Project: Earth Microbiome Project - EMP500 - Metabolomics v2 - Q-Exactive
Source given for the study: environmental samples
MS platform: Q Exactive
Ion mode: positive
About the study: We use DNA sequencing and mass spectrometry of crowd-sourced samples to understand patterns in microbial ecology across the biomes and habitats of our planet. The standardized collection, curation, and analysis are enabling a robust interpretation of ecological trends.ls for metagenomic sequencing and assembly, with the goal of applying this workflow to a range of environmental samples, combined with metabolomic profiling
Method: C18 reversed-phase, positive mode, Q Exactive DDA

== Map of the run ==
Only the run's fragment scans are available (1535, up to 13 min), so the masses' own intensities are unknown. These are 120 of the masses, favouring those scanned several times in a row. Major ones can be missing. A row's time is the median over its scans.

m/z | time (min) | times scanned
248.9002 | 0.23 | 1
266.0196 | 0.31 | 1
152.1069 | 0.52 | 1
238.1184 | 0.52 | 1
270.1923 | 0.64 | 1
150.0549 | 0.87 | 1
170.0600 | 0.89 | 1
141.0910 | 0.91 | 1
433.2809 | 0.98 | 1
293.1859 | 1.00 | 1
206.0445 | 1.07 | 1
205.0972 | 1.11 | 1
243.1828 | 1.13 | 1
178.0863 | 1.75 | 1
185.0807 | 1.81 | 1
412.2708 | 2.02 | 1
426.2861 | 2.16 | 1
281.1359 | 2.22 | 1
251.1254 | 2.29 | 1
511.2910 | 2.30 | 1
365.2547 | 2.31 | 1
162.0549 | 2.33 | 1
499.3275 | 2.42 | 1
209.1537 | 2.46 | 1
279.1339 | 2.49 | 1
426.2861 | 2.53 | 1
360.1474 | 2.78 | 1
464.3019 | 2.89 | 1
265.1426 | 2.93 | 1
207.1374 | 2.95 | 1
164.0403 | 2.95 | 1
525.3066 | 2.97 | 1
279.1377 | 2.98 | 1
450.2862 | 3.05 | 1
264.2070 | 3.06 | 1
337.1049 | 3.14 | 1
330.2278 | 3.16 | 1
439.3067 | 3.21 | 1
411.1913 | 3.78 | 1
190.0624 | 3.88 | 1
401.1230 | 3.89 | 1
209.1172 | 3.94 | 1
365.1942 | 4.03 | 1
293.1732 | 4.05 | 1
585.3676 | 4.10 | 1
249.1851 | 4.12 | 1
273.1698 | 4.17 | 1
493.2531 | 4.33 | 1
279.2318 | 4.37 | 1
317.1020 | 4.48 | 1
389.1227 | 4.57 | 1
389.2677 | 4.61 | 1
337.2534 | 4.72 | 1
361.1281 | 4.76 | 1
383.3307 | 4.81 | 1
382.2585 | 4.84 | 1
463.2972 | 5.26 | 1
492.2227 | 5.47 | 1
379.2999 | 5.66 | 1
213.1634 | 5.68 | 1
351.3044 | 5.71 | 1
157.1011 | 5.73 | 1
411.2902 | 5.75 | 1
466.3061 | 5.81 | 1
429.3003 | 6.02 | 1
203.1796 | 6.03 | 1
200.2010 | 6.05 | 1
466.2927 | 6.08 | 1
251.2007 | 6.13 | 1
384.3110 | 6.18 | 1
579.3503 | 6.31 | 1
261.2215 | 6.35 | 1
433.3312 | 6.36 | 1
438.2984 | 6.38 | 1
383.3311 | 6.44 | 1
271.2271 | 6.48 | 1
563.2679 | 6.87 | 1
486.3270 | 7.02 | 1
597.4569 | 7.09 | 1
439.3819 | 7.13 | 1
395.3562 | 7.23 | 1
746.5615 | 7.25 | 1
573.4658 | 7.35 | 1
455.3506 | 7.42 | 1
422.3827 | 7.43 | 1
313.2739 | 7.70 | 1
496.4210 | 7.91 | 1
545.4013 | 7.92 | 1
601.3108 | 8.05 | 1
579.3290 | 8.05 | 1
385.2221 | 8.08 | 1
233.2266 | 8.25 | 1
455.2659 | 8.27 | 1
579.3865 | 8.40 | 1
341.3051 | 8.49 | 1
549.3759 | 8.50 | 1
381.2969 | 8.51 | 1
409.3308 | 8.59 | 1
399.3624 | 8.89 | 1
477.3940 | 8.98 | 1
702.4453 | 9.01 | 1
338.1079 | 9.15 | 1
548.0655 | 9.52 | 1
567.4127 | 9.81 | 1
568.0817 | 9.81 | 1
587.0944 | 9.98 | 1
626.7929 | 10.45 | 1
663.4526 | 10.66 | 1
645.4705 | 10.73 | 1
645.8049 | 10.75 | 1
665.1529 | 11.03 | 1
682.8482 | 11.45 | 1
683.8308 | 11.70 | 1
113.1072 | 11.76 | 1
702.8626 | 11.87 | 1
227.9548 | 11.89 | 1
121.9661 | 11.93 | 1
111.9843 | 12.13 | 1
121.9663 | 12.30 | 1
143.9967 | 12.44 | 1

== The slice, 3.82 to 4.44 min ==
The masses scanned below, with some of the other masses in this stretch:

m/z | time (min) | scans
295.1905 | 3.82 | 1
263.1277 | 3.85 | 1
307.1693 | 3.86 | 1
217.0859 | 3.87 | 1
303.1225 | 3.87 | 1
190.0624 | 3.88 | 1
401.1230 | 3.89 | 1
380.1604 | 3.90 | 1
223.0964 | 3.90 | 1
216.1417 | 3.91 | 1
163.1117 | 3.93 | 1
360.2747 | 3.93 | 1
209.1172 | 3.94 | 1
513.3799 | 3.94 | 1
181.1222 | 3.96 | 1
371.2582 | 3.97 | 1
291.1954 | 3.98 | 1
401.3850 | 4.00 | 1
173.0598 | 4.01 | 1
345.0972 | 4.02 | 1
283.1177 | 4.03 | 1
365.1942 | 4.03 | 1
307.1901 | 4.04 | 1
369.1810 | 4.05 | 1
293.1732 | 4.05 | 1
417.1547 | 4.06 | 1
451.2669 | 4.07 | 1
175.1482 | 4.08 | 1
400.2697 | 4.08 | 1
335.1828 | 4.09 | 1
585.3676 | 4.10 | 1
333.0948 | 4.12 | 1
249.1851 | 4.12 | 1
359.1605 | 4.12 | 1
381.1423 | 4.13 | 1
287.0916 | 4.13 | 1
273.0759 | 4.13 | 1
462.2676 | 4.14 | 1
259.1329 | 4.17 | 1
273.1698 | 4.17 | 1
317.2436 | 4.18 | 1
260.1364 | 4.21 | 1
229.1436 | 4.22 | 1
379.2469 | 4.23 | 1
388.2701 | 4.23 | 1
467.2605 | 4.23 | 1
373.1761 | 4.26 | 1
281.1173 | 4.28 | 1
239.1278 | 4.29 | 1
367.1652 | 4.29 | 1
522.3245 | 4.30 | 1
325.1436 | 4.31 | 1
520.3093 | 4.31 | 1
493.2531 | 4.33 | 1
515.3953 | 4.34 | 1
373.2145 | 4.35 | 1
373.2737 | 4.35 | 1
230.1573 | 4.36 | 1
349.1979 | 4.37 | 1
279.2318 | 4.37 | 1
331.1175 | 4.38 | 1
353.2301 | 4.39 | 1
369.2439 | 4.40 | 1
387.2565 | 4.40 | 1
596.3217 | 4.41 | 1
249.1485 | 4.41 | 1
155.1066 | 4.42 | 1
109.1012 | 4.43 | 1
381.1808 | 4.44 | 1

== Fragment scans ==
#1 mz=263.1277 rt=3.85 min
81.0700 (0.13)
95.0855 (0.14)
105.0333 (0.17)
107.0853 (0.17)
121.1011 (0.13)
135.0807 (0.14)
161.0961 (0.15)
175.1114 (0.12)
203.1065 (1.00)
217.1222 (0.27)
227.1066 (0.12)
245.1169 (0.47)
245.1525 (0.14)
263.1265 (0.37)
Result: Ion formula C15H19O4+; adduct and structure open. Estimated probability 1.00.
Peak assignments: m/z 263.1265 C15H19O4+ (precursor); m/z 245.1169 C15H17O3+; m/z 227.1066 C15H15O2+; m/z 217.1222 C14H17O2+; m/z 203.1065 C13H15O2+; m/z 175.1114 C12H15O+; m/z 161.0961 C11H13O+; m/z 135.0807 C9H11O+; m/z 121.1011 C9H13+; m/z 107.0853 C8H11+; m/z 105.0333 C7H5O+; m/z 95.0855 C7H11+; m/z 81.0700 C6H9+

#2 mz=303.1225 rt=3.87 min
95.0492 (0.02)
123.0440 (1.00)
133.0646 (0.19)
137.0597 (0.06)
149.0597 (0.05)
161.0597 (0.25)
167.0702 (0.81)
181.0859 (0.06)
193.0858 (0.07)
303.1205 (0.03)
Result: Likely formula C17H18O5 ([M+H]+, ion C17H19O5+). Estimated probability 0.99. Class: Isoflavonoids.
Peak assignments: m/z 303.1205 C17H19O5+ (precursor); m/z 193.0858 C11H13O3+; m/z 181.0859 C10H13O3+; m/z 167.0702 C9H11O3+; m/z 161.0597 C10H9O2+; m/z 149.0597 C9H9O2+; m/z 137.0597 C8H9O2+; m/z 133.0646 C9H9O+; m/z 123.0440 C7H7O2+
Candidates for C17H18O5 [M+H]+, with the chance of each: COc1ccc(C2COc3cc(O)ccc3C2)c(OC)c1O 0.35; 3-(2-Hydroxy-3,4-dimethoxyphenyl)-7-chromanol, COc1ccc(C2COc3cc(O)ccc3C2)c(O)c1OC 0.14; Sphaerosin, COc1c(O)ccc(C2COc3cc(O)ccc3C2)c1OC 0.07; COc1cc(C2COc3cc(O)ccc3C2)cc(O)c1OC 0.05; COc1cc(OC)c(C2COc3cc(O)ccc3C2)cc1O (in silico) 0.03; something else 0.36

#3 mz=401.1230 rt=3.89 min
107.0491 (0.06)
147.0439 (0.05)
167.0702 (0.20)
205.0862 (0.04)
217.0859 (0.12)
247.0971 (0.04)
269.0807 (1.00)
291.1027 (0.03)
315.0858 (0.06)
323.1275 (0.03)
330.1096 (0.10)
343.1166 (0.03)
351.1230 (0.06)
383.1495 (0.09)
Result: Likely formula C21H20O8 ([M+H]+, ion C21H21O8+). Estimated probability 0.91.
Peak assignments: m/z 330.1096 C18H18O6+•; m/z 315.0858 C17H15O6+; m/z 269.0807 C16H13O4+; m/z 247.0971 C14H15O4+; m/z 217.0859 C13H13O3+; m/z 167.0702 C9H11O3+; m/z 147.0439 C9H7O2+; m/z 107.0491 C7H7O+

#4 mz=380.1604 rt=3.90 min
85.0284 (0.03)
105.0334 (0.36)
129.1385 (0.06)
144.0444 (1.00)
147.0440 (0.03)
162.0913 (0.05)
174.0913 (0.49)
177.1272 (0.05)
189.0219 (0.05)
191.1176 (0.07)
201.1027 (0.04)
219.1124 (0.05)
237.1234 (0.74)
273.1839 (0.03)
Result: Likely formula C21H21N3O4 ([M+H]+, ion C21H22N3O4+). Estimated probability 0.98.
Peak assignments: m/z 237.1234 C12H17N2O3+; m/z 219.1124 C12H15N2O2+; m/z 201.1027 C12H13N2O+; m/z 191.1176 C11H15N2O+; m/z 177.1272 C12H17O+; m/z 174.0913 C11H12NO+; m/z 162.0913 C10H12NO+; m/z 144.0444 C9H6NO+; m/z 105.0334 C7H5O+

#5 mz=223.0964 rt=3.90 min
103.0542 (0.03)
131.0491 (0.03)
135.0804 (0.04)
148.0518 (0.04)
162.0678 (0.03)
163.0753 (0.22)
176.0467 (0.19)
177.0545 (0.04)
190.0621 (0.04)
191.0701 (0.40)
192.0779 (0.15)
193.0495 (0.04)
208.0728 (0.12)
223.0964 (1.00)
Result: Ion formula C12H15O4+; adduct and structure open. Estimated probability 1.00.
Peak assignments: m/z 223.0964 C12H15O4+ (precursor); m/z 208.0728 C11H12O4+•; m/z 193.0495 C10H9O4+; m/z 192.0779 C11H12O3+•; m/z 191.0701 C11H11O3+; m/z 177.0545 C10H9O3+; m/z 176.0467 C10H8O3+•; m/z 163.0753 C10H11O2+; m/z 148.0518 C9H8O2+•; m/z 135.0804 C9H11O+; m/z 131.0491 C9H7O+; m/z 103.0542 C8H7+

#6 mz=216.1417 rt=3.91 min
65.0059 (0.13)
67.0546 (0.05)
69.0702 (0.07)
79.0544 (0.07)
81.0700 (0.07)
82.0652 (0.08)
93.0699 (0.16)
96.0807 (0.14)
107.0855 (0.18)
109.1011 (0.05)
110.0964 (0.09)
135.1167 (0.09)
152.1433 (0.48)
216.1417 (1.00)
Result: Likely formula C11H21NOS ([M+H]+, ion C11H22NOS+). Estimated probability 0.92.
Peak assignments: m/z 216.1417 C11H22NOS+ (precursor); m/z 152.1433 C10H18N+; m/z 135.1167 C10H15+; m/z 110.0964 C7H12N+; m/z 109.1011 C8H13+; m/z 107.0855 C8H11+; m/z 96.0807 C6H10N+; m/z 93.0699 C7H9+; m/z 82.0652 C5H8N+; m/z 81.0700 C6H9+; m/z 79.0544 C6H7+; m/z 69.0702 C5H9+; m/z 67.0546 C5H7+; m/z 65.0059 CH5OS+

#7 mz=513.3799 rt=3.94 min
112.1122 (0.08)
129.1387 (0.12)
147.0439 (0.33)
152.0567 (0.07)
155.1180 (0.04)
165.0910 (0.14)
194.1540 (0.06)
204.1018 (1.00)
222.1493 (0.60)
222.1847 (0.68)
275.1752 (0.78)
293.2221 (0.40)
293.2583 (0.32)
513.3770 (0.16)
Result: Best ion formula, uncertain: C30H49N4O3+. Estimated probability 0.53.
Peak assignments: m/z 513.3770 C30H49N4O3+ (precursor); m/z 293.2583 C18H33N2O+; m/z 293.2221 C17H29N2O2+; m/z 275.1752 C16H23N2O2+; m/z 222.1847 C14H24NO+; m/z 222.1493 C13H20NO2+; m/z 204.1018 C12H14NO2+; m/z 194.1540 C12H20NO+; m/z 165.0910 C10H13O2+; m/z 155.1180 C8H15N2O+; m/z 147.0439 C9H7O2+; m/z 129.1387 C7H17N2+; m/z 112.1122 C7H14N+

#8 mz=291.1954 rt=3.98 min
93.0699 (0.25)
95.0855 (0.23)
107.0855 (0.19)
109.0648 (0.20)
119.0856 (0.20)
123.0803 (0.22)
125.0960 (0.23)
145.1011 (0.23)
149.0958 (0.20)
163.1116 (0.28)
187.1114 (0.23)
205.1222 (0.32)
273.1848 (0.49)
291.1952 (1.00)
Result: Level 3: related to the [M+H]+ ion of 1,7,7-Trimethyl-1,2,3,3a,5a,6,7,8-Octahydrocyclopenta[c]pentalene-4-Carboxylic Acid, CC1CCC2C(C(=O)O)=CC3CC(C)(C)CC132, with +C3H4O (+56.0262 Da). Likely C18H26O3, observed as [M+H]+. The link is tentative.
Peak assignments: m/z 291.1952 C18H27O3+ (precursor); m/z 273.1848 C18H25O2+; m/z 205.1222 C13H17O2+; m/z 187.1114 C13H15O+; m/z 163.1116 C11H15O+; m/z 149.0958 C10H13O+; m/z 145.1011 C11H13+; m/z 125.0960 C8H13O+; m/z 123.0803 C8H11O+; m/z 119.0856 C9H11+; m/z 107.0855 C8H11+; m/z 95.0855 C7H11+; m/z 93.0699 C7H9+

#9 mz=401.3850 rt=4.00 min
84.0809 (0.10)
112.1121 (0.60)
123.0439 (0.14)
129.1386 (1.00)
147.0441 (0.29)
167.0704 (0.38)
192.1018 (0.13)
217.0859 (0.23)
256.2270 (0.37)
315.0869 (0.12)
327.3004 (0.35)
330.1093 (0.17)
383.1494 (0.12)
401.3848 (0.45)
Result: Likely formula C22H48N4O2 ([M+H]+, ion C22H49N4O2+). Estimated probability 0.78.
Peak assignments: m/z 401.3848 C22H49N4O2+ (precursor); m/z 327.3004 C19H39N2O2+; m/z 256.2270 C15H30NO2+; m/z 129.1386 C7H17N2+; m/z 123.0439 C7H7O2+; m/z 112.1121 C7H14N+; m/z 84.0809 C5H10N+

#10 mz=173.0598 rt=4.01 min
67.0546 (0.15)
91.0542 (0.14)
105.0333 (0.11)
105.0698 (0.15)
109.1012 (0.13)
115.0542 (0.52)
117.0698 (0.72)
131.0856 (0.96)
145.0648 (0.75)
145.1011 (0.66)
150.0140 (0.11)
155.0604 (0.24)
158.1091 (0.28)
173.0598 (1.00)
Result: Ion formula C11H9O2+; adduct and structure open.

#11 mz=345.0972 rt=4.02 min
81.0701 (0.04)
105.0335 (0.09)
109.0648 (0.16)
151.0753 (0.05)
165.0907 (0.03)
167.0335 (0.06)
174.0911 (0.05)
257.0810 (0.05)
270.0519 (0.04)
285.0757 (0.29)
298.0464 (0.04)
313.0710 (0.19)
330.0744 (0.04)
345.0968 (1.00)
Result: Best ion formula, uncertain: C18H17O7+. Estimated probability 0.84.
Peak assignments: m/z 345.0968 C18H17O7+ (precursor); m/z 330.0744 C17H14O7+•; m/z 313.0710 C17H13O6+; m/z 298.0464 C16H10O6+•; m/z 285.0757 C16H13O5+; m/z 270.0519 C15H10O5+•; m/z 257.0810 C15H13O4+; m/z 167.0335 C8H7O4+; m/z 165.0907 C10H13O2+; m/z 151.0753 C9H11O2+; m/z 109.0648 C7H9O+; m/z 105.0335 C7H5O+; m/z 81.0701 C6H9+

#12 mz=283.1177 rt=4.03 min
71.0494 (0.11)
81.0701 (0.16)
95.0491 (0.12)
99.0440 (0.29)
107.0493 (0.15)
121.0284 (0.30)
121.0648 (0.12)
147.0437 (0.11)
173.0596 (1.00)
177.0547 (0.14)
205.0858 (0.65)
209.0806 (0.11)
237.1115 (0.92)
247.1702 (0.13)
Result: Likely formula C14H18O6 ([M+H]+, ion C14H19O6+). Estimated probability 0.86.
Peak assignments: m/z 237.1115 C13H17O4+; m/z 209.0806 C11H13O4+; m/z 205.0858 C12H13O3+; m/z 177.0547 C10H9O3+; m/z 173.0596 C11H9O2+; m/z 147.0437 C9H7O2+; m/z 121.0648 C8H9O+; m/z 121.0284 C7H5O2+; m/z 107.0493 C7H7O+; m/z 99.0440 C5H7O2+; m/z 95.0491 C6H7O+; m/z 81.0701 C6H9+; m/z 71.0494 C4H7O+
Candidates for C14H18O6 [M+H]+, with the chance of each: Bis(2-methoxyethyl) phthalate, COCCOC(=O)c1ccccc1C(=O)OCCOC 0.15; something else 0.85

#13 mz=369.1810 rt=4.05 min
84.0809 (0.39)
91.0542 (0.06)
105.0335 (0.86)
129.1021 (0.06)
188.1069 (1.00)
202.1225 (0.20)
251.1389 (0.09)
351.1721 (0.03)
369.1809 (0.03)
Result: Likely formula C21H24N2O4 ([M+H]+, ion C21H25N2O4+). Estimated probability 0.98.
Peak assignments: m/z 369.1809 C21H25N2O4+ (precursor); m/z 251.1389 C13H19N2O3+; m/z 202.1225 C13H16NO+; m/z 188.1069 C12H14NO+; m/z 129.1021 C6H13N2O+; m/z 105.0335 C7H5O+; m/z 91.0542 C7H7+; m/z 84.0809 C5H10N+
Candidates for C21H24N2O4 [M+H]+, with the chance of each: O=C(Cc1ccccc1)NCCCCC(NC(=O)c1ccccc1)C(=O)O (in silico) 0.13; phenacyl 2-amino-6-benzamidohexanoate, NC(CCCCNC(=O)c1ccccc1)C(=O)OCC(=O)c1ccccc1 0.06; something else 0.81

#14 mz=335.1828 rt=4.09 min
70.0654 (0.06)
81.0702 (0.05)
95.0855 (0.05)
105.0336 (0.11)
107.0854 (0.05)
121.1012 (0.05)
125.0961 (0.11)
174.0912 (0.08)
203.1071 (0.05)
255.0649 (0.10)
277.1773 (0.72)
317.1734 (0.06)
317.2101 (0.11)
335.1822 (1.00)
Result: Ion formula C17H28NaO5+; adduct and structure open. Another ion of the same compound would help confirm this. Estimated probability 0.96.
Peak assignments: m/z 335.1822 C17H28NaO5+ (precursor); m/z 317.1734 C17H26NaO4+; m/z 277.1773 C15H26NaO3+; m/z 125.0961 C8H13O+; m/z 121.1012 C9H13+; m/z 107.0854 C8H11+; m/z 105.0336 C7H5O+; m/z 95.0855 C7H11+; m/z 81.0702 C6H9+

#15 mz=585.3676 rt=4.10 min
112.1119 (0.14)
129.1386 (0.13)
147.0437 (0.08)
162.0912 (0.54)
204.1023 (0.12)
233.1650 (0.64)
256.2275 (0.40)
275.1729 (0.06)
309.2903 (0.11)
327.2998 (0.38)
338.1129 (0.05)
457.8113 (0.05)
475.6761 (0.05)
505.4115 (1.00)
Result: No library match. Formula: undetermined. Neutral losses: SO3 to 505.4115. Small ions: 129.1386 C7H17N2+, 112.1119 C7H14N+.

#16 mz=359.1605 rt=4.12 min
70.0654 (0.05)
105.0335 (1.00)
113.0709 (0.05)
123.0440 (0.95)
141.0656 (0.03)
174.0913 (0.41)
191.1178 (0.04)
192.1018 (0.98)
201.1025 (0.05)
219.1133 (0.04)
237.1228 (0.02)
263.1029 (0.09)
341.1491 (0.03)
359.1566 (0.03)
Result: Likely formula C19H22N2O5 ([M+H]+, ion C19H23N2O5+). Estimated probability 0.91.
Peak assignments: m/z 359.1566 C19H23N2O5+ (precursor); m/z 263.1029 C13H15N2O4+; m/z 201.1025 C12H13N2O+; m/z 192.1018 C11H14NO2+; m/z 191.1178 C11H15N2O+; m/z 174.0913 C11H12NO+; m/z 123.0440 C7H7O2+; m/z 113.0709 C5H9N2O+; m/z 105.0335 C7H5O+; m/z 70.0654 C4H8N+

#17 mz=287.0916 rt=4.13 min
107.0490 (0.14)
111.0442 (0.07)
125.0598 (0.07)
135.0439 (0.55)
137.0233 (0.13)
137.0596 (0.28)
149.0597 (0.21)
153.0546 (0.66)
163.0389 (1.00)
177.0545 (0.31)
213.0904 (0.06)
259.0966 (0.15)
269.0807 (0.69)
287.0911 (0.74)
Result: Tentatively Vestitone, COc1ccc(C2COc3cc(O)ccc3C2=O)c(O)c1 or a related isomer (C16H14O5, [M+H]+). Estimated probability 0.51.
Peak assignments: m/z 287.0911 C16H15O5+ (precursor); m/z 269.0807 C16H13O4+; m/z 259.0966 C15H15O4+; m/z 213.0904 C14H13O2+; m/z 177.0545 C10H9O3+; m/z 163.0389 C9H7O3+; m/z 153.0546 C8H9O3+; m/z 149.0597 C9H9O2+; m/z 137.0596 C8H9O2+; m/z 137.0233 C7H5O3+; m/z 135.0439 C8H7O2+; m/z 125.0598 C7H9O2+; m/z 111.0442 C6H7O2+; m/z 107.0490 C7H7O+
Candidates for C16H14O5 [M+H]+, with the chance of each: Vestitone, COc1ccc(C2COc3cc(O)ccc3C2=O)c(O)c1 0.41; 6alpha-Hydroxymedicarpin, COc1ccc2c(c1)OC1c3ccc(O)cc3OCC21O 0.06; something else 0.53

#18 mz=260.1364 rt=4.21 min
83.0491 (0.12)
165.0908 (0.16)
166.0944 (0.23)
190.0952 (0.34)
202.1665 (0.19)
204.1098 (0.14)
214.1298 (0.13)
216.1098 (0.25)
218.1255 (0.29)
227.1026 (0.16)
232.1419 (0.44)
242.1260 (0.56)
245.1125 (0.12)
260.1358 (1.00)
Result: Best ion formula, uncertain: C16H19O3+. What was isolated is the M+1 isotope of that ion.

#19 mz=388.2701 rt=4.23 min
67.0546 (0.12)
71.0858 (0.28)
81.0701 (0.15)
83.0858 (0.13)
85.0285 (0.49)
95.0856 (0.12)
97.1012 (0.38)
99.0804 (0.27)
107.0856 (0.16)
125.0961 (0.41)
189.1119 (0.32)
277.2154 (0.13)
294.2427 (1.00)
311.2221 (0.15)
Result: acylcarnitine; CAR 13:1;O2; C20H37NO6; [M+H]+.
Peak assignments: m/z 311.2221 C18H31O4+; m/z 294.2427 C18H32NO2+; m/z 277.2154 C18H29O2+; m/z 189.1119 C9H17O4+; m/z 125.0961 C8H13O+; m/z 107.0856 C8H11+; m/z 99.0804 C6H11O+; m/z 97.1012 C7H13+; m/z 95.0856 C7H11+; m/z 85.0285 C4H5O2+; m/z 83.0858 C6H11+; m/z 81.0701 C6H9+; m/z 71.0858 C5H11+; m/z 67.0546 C5H7+

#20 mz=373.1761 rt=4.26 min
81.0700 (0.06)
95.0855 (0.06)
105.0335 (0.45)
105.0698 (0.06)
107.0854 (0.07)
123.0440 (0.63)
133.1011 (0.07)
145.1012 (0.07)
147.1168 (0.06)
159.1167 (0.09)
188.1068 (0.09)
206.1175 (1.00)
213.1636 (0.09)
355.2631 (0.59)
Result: Best ion formula, uncertain: C20H25N2O5+. Estimated probability 0.60.
Peak assignments: m/z 213.1636 C16H21+; m/z 206.1175 C12H16NO2+; m/z 188.1068 C12H14NO+; m/z 159.1167 C12H15+; m/z 147.1168 C11H15+; m/z 145.1012 C11H13+; m/z 133.1011 C10H13+; m/z 123.0440 C7H7O2+; m/z 107.0854 C8H11+; m/z 105.0698 C8H9+; m/z 105.0335 C7H5O+; m/z 95.0855 C7H11+; m/z 81.0700 C6H9+

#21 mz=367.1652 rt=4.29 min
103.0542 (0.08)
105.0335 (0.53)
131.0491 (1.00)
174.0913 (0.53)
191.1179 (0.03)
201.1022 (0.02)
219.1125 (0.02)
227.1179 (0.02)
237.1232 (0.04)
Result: Likely formula C21H22N2O4 ([M+H]+, ion C21H23N2O4+). Estimated probability 0.95.
Peak assignments: m/z 174.0913 C11H12NO+; m/z 131.0491 C9H7O+; m/z 105.0335 C7H5O+; m/z 103.0542 C8H7+
Candidates, with the chance of each: O=C(C=Cc1ccccc1)NCCCC(NC(=O)c1ccccc1)C(=O)O as [M+H]+ (in silico) 0.14; Cinmetacin, COc1ccc2c(c1)c(CC(=O)O)c(C)n2C(=O)C=Cc1ccccc1 as [M+NH4]+ 0.08; O=C(C=Cc1ccccc1)NC(CCCNC(=O)c1ccccc1)C(=O)O as [M+H]+ (in silico) 0.04; something else 0.74

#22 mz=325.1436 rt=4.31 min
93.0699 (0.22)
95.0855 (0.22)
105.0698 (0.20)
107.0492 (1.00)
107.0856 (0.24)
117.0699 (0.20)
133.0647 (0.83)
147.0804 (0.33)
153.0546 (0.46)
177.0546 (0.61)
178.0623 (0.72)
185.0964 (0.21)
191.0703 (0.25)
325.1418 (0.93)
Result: Best ion formula, uncertain: C20H21O4+. This scan alone may not settle the call. Estimated probability 0.79.
Peak assignments: m/z 325.1418 C20H21O4+ (precursor); m/z 191.0703 C11H11O3+; m/z 185.0964 C13H13O+; m/z 178.0623 C10H10O3+•; m/z 177.0546 C10H9O3+; m/z 153.0546 C8H9O3+; m/z 147.0804 C10H11O+; m/z 133.0647 C9H9O+; m/z 117.0699 C9H9+; m/z 107.0856 C8H11+; m/z 107.0492 C7H7O+; m/z 105.0698 C8H9+; m/z 95.0855 C7H11+; m/z 93.0699 C7H9+

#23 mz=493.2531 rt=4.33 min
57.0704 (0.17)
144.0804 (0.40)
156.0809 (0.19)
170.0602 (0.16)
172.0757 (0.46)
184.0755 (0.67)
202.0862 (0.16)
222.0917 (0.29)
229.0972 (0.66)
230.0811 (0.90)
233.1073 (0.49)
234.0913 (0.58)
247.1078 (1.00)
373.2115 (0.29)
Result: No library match. Formula: undetermined. Small ions: 156.0809 C11H10N+, 144.0804 C10H10N+, 57.0704 C4H9+.

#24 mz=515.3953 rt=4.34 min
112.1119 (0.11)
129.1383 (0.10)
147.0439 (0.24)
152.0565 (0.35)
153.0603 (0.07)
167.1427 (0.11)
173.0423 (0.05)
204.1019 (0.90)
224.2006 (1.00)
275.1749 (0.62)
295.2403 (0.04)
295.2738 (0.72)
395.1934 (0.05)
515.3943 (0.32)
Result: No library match. Tentative formulas, best first: C30H51N4O3+ 0.21. Small ions: 167.1427 C11H19O+, 129.1383 C7H17N2+, 112.1119 C7H14N+.

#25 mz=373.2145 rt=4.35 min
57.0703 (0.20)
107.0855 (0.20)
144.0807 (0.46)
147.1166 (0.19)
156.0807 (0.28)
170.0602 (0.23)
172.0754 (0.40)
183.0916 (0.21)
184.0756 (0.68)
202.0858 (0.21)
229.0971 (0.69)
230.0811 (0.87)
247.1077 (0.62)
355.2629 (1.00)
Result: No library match. Formula: undetermined. Small ions: 156.0807 C11H10N+, 147.1166 C11H15+, 144.0807 C10H10N+, 107.0855 C8H11+, 57.0703 C4H9+.

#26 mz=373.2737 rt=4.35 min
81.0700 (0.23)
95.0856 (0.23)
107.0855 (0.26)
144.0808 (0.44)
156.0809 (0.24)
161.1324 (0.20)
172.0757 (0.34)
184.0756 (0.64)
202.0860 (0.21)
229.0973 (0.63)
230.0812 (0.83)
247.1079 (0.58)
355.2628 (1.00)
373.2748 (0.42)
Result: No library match. Formula: undetermined. Neutral losses: H2O to 355.2628. Small ions: 161.1324 C12H17+, 156.0809 C11H10N+, 144.0808 C10H10N+, 107.0855 C8H11+, 95.0856 C7H11+, 81.0700 C6H9+.

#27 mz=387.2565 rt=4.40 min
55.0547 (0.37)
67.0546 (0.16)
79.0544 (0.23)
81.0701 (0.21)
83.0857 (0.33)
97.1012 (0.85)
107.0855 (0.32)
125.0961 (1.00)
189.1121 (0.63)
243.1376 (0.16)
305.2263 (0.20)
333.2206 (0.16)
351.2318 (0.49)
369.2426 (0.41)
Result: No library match. Tentative formulas, best first: C21H39O4S+ 0.37. Small ions: 125.0961 C8H13O+, 107.0855 C8H11+, 97.1012 C7H13+, 83.0857 C6H11+, 81.0701 C6H9+, 79.0544 C6H7+, 67.0546 C5H7+, 55.0547 C4H7+.

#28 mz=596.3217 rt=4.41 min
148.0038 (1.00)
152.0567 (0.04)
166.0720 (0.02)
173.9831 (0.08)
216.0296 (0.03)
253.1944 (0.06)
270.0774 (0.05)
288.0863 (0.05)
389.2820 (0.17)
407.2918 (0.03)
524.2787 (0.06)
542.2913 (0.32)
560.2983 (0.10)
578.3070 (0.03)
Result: Best ion formula, uncertain: C29H51NNaO8S+. Estimated probability 0.78. Class: Steroids and steroid derivatives.
Peak assignments: m/z 288.0863 C15H14NO5+; m/z 270.0774 C10H17NNaO4S+; m/z 253.1944 C19H25+; m/z 173.9831 C3H5NNaO4S+

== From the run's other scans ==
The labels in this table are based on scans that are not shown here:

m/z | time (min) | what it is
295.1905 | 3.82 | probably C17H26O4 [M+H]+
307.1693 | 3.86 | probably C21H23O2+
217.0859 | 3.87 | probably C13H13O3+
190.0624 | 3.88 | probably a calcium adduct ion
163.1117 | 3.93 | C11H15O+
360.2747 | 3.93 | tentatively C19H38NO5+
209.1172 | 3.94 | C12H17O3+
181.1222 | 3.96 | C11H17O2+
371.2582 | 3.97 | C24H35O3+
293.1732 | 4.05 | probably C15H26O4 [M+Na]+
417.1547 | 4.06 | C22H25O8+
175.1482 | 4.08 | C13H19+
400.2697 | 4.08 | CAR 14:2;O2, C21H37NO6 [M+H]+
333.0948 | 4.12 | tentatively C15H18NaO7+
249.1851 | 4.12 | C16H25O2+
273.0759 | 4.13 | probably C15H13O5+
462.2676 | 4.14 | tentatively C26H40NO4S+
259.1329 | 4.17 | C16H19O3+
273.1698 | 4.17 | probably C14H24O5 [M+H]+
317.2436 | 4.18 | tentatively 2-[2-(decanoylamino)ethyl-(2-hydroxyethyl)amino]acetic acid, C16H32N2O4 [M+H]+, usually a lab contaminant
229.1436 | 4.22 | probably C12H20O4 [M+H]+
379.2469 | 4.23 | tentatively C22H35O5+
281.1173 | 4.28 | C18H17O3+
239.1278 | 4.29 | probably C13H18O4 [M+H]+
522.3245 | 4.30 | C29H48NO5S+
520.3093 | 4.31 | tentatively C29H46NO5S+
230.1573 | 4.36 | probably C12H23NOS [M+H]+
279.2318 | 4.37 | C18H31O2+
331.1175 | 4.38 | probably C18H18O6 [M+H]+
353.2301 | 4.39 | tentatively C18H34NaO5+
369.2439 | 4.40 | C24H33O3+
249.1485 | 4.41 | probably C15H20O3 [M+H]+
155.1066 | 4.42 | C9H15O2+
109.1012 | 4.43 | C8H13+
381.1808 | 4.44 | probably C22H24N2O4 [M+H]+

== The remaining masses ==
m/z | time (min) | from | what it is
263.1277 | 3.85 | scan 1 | C15H19O4+
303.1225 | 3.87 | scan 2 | probably C17H18O5 [M+H]+
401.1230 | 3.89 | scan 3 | probably C21H20O8 [M+H]+
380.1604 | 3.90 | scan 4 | probably C21H21N3O4 [M+H]+
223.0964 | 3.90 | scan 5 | C12H15O4+
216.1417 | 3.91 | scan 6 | probably C11H21NOS [M+H]+
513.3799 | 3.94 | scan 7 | tentatively C30H49N4O3+
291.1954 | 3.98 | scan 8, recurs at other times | probably C18H26O3 [M+H]+ (perhaps background, or a peak's tail)
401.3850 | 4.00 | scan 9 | probably C22H48N4O2 [M+H]+
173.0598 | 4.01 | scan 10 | probably C11H9O2+
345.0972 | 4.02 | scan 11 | tentatively C18H17O7+
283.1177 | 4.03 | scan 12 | probably C14H18O6 [M+H]+
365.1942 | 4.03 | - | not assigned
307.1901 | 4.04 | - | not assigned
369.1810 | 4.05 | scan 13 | probably C21H24N2O4 [M+H]+
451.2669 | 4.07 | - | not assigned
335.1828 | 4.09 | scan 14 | probably C17H28NaO5+
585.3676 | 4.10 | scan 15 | not assigned
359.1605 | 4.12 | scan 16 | probably C19H22N2O5 [M+H]+
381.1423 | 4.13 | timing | probably [M+Na]+ of the molecule that gives 359.1605 (C19H22N2O5)
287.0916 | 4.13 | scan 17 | tentatively Vestitone or an isomer, C16H14O5 [M+H]+
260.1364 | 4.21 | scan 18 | perhaps an isotope peak of C16H19O3+
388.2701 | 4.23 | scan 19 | CAR 13:1;O2, C20H37NO6 [M+H]+
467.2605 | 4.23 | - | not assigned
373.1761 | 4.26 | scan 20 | tentatively C20H25N2O5+
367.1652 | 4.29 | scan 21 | probably C21H22N2O4 [M+H]+
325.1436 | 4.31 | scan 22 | tentatively C20H21O4+
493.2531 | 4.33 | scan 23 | not assigned
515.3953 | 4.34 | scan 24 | not assigned
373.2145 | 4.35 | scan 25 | not assigned
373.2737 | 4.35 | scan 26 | not assigned
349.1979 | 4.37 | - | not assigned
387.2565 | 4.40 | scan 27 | not assigned
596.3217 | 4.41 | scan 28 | tentatively C29H51NNaO8S+

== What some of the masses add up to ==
- At 4.12 min, 2 masses probably come from one molecule, C19H22N2O5: 359.1605 [M+H]+ and 381.1423 [M+Na]+.